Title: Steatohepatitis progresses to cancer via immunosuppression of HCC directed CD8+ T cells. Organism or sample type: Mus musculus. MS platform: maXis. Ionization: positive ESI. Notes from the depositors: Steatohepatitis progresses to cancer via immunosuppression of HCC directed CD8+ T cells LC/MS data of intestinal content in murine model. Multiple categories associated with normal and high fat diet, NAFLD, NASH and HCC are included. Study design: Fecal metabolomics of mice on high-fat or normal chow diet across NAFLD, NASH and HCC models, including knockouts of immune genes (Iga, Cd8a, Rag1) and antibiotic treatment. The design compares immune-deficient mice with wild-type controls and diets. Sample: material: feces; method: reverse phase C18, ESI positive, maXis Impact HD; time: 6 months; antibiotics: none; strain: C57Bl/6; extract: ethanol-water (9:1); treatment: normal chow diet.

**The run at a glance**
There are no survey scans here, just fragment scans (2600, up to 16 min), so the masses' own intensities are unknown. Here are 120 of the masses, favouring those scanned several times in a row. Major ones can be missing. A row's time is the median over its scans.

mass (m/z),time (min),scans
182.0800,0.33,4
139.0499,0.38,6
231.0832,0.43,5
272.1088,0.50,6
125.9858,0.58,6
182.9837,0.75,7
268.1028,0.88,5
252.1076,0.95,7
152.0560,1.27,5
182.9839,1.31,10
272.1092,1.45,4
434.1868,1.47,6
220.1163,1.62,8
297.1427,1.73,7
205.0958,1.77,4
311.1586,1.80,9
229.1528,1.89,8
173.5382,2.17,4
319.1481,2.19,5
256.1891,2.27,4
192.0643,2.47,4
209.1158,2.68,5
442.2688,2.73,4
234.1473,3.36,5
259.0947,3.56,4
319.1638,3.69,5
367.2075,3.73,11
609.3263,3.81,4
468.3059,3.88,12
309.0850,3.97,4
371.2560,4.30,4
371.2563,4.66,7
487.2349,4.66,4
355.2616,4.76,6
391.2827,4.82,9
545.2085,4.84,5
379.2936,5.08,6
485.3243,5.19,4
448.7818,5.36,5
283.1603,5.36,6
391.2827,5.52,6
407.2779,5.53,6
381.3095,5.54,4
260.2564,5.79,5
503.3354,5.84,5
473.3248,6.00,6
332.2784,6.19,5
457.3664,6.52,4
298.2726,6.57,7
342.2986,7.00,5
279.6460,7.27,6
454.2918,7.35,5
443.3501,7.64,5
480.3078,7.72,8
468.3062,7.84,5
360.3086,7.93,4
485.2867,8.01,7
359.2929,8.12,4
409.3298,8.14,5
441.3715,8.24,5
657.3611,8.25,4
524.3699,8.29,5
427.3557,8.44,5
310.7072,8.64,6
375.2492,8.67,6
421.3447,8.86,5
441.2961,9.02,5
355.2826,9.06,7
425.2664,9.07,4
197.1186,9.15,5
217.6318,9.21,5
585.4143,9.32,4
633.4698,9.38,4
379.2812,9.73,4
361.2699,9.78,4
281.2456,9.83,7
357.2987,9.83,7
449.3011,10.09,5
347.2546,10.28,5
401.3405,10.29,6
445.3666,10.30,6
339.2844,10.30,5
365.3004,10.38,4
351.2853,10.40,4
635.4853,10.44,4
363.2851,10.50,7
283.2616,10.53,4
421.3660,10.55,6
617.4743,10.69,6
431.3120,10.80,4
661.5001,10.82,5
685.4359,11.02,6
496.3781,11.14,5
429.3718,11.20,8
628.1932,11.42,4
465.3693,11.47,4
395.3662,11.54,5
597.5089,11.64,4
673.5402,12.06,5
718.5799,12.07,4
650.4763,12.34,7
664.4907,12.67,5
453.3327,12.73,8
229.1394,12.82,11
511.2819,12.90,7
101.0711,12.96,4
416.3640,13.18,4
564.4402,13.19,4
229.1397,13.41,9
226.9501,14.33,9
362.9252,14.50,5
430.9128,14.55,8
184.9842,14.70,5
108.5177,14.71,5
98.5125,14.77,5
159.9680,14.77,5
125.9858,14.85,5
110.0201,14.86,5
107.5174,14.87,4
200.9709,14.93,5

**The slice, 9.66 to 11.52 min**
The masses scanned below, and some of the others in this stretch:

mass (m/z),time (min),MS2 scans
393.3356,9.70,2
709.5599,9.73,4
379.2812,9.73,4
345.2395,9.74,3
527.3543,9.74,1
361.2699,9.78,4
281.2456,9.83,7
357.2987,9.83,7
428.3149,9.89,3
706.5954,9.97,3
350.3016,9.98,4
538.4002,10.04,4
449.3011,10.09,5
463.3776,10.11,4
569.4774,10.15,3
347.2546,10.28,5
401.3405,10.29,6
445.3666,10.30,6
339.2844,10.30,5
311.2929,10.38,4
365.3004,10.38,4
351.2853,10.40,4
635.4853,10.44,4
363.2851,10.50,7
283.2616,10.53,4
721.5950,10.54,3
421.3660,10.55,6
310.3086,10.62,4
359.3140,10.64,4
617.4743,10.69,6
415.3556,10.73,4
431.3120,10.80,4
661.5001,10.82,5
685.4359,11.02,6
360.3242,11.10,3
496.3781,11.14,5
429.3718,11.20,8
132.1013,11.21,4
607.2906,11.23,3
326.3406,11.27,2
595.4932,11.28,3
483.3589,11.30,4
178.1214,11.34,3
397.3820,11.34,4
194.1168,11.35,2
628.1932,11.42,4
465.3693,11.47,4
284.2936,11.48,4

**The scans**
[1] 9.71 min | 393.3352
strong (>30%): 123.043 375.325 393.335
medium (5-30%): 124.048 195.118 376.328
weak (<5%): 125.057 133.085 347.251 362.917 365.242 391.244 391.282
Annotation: Likely formula C25H44O3 ([M+H]+, ion C25H45O3+).
Peak assignments: 123.043: C7H7O2+; 375.325: C25H43O2+ (loss of H2O); 393.335: C25H45O3+ (precursor)

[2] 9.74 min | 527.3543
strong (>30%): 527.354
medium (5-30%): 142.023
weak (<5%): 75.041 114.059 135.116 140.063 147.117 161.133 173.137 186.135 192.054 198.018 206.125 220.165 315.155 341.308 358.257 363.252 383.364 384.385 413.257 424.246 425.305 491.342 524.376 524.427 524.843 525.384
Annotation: Fragments with one fitting formula: 161.133 C12H17+, 147.117 C11H15+.

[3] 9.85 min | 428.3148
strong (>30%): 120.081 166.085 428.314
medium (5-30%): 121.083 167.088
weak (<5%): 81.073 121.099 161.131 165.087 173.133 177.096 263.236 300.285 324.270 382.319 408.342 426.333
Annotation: [M+H]+ of C27H41NO3. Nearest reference: FA 18:2 amide of phenylalanine; the fit is partial. The chain is known only by its carbons and double bonds. (N-acyl amide).
Peak assignments: 120.081: C8H10N+; 121.099: C9H13+; 161.131: C12H17+; 166.085: C9H12NO2+; 263.236: C18H31O+ (loss of C9H11NO2); 428.314: C27H42NO3+ (precursor)

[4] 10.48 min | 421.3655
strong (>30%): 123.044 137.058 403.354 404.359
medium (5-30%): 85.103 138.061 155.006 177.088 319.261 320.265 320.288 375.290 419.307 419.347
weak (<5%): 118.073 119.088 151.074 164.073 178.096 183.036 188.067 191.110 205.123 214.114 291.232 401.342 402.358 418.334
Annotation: Likely formula C27H48O3 ([M+H]+, ion C27H49O3+).
Peak assignments: 123.044: C7H7O2+; 137.058: C8H9O2+; 319.261: C21H35O2+ (loss of C6H14O); 403.354: C27H47O2+ (loss of H2O)

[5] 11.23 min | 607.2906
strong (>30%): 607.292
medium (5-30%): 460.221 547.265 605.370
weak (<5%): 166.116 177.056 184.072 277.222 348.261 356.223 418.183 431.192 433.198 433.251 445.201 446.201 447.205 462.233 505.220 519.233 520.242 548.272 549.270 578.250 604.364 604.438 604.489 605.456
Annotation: Tentative composition C33H44NaO9+. A better scan would help confirm this.
Peak assignments: 547.265: C31H40NaO7+ (loss of C2H4O2); 607.292: C33H44NaO9+ (precursor)

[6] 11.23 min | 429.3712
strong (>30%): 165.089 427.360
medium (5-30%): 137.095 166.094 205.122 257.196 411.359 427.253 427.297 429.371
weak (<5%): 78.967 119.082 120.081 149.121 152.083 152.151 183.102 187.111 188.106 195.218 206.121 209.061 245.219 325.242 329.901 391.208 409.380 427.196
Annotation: Tentative composition C29H49O2+.
Peak assignments: 137.095: C9H13O+; 165.089: C10H13O2+; 205.122: C13H17O2+; 411.359: C29H47O+ (loss of H2O); 429.371: C29H49O2+ (precursor)

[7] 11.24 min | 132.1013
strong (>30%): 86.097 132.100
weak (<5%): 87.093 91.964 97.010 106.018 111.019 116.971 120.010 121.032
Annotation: Likely formula C6H13NO2 ([M+H]+, ion C6H14NO2+). Class: Carboxylic acids and derivatives. A better scan would help confirm this.
Possible structures for C6H13NO2 [M+H]+ (probability): Leucine, CC(C)CC(N)C(=O)O 0.47; Isoleucine, CCC(C)C(N)C(=O)O 0.06; something else 0.47
Peak assignments: 86.097: C5H12N+ (loss of CH2O2); 132.100: C6H14NO2+ (precursor)

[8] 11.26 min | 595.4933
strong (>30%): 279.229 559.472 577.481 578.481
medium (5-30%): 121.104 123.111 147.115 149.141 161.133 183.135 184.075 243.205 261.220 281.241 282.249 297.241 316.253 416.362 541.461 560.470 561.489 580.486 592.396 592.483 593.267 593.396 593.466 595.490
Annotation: Tentative composition C36H67O6+.
Peak assignments: 147.115: C11H15+; 161.133: C12H17+; 261.220: C18H29O+; 279.229: C18H31O2+; 297.241: C18H33O3+; 541.461: C36H61O3+ (loss of 3 H2O); 559.472: C36H63O4+ (loss of 2 H2O); 577.481: C36H65O5+ (loss of H2O); 595.490: C36H67O6+ (precursor)

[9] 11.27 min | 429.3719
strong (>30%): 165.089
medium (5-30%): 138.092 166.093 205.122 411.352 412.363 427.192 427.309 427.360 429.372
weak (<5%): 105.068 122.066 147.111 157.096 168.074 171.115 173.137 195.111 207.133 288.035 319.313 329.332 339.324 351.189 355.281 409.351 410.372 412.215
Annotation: Tentative composition C29H49O2+.
Peak assignments: 105.068: C8H9+; 165.089: C10H13O2+; 171.115: C13H15+; 205.122: C13H17O2+; 429.372: C29H49O2+ (precursor)

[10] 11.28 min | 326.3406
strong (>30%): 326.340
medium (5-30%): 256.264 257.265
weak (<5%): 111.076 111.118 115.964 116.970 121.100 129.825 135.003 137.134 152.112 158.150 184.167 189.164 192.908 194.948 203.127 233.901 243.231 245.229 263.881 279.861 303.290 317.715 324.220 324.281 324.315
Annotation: Tentatively amylamine-C16:0, CCCCCCCCCCCCCCCC(=O)NCCCCC or a related isomer (C21H43NO, [M+H]+).

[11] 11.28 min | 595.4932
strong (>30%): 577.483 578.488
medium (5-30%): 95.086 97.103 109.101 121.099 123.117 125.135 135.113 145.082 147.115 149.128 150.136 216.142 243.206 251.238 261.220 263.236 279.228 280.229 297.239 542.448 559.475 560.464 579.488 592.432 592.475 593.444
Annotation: Likely formula C36H66O6 ([M+H]+, ion C36H67O6+).
Peak assignments: 95.086: C7H11+; 109.101: C8H13+; 123.117: C9H15+; 251.238: C17H31O+; 261.220: C18H29O+; 263.236: C18H31O+; 297.239: C18H33O3+; 559.475: C36H63O4+ (loss of 2 H2O); 577.483: C36H65O5+ (loss of H2O)

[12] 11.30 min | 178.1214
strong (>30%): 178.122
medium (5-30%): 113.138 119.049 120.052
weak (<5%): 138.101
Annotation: Tentative composition C11H16NO+. A better scan would help confirm this.

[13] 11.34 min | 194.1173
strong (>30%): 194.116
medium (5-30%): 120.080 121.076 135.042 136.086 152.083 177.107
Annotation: Tentative composition C11H16NO2+.

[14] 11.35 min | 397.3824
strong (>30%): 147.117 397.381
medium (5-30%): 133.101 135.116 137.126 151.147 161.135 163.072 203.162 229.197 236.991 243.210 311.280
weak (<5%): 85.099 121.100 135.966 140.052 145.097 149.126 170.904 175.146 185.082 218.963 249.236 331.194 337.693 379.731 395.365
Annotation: Composition C29H49+; not identified further. A better scan would help confirm this.

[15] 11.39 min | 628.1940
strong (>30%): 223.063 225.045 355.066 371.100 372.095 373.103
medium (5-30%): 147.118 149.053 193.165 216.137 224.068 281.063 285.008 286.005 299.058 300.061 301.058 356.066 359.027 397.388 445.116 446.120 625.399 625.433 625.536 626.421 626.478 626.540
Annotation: Reads as siloxane background ion.

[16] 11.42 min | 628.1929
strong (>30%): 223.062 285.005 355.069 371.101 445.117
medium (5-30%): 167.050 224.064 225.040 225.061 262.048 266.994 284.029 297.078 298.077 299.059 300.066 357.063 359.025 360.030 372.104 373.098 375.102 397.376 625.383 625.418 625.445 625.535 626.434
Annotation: Reads as siloxane background ion. A better scan would help confirm this.

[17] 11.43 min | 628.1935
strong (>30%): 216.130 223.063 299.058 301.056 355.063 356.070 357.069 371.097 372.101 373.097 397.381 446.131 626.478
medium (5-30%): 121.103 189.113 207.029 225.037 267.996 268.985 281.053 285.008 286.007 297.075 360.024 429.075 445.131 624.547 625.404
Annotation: Reads as siloxane background ion. A better scan would help confirm this.

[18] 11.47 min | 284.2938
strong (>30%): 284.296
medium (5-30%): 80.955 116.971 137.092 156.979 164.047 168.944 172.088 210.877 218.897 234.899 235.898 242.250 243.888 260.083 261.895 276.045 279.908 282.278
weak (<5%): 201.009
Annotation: Tentative composition C18H38NO+. A better scan would help confirm this.

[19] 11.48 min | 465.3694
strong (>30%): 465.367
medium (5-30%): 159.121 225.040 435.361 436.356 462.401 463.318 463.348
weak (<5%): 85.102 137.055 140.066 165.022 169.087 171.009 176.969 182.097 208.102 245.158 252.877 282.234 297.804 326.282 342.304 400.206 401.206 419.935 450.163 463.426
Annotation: Mass differences fit CH2O to 435.361. Fragments with one fitting formula: 85.102 C6H13+.

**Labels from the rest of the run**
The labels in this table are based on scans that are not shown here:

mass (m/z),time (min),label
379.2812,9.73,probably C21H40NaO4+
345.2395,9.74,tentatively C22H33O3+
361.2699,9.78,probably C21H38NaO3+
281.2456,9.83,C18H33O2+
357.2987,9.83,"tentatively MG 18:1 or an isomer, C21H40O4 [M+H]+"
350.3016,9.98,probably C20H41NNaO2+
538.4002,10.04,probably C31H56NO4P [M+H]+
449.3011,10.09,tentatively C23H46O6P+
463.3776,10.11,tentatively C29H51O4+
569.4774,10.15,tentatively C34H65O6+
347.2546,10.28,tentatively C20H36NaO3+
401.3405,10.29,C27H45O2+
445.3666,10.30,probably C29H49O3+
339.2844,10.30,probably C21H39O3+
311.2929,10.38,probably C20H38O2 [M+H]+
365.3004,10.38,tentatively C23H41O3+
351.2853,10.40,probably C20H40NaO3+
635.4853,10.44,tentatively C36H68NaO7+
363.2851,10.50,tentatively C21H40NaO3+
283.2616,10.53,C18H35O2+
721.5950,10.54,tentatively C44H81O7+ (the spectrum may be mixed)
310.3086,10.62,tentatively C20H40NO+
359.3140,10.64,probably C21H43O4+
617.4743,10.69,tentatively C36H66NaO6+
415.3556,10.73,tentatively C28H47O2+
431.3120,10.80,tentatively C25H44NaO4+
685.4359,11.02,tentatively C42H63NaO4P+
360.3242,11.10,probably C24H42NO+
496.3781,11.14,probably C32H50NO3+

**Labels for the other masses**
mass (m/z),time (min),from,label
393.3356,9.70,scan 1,probably C25H44O3 [M+H]+
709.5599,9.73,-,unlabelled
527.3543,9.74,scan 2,unlabelled
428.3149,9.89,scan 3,"tentatively FA 18:2 amide of phenylalanine or an isomer, C27H41NO3 [M+H]+"
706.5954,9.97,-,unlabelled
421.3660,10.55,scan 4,probably C27H48O3 [M+H]+
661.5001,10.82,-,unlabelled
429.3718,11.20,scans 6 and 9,tentatively C29H49O2+
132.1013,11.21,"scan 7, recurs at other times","probably C6H13NO2 [M+H]+ (perhaps background, or a peak's tail)"
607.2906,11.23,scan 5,tentatively C33H44NaO9+
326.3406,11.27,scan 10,"tentatively amylamine-C16:0 or an isomer, C21H43NO [M+H]+, usually a lab contaminant"
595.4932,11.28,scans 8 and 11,probably C36H66O6 [M+H]+
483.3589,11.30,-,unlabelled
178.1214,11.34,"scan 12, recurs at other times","tentatively C11H16NO+ (perhaps background, or a peak's tail)"
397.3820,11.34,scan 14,probably C29H49+
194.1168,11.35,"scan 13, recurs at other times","tentatively C11H16NO2+ (perhaps background, or a peak's tail)"
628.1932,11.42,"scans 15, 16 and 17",probably a siloxane background ion
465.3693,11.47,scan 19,unlabelled
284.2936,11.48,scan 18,tentatively C18H38NO+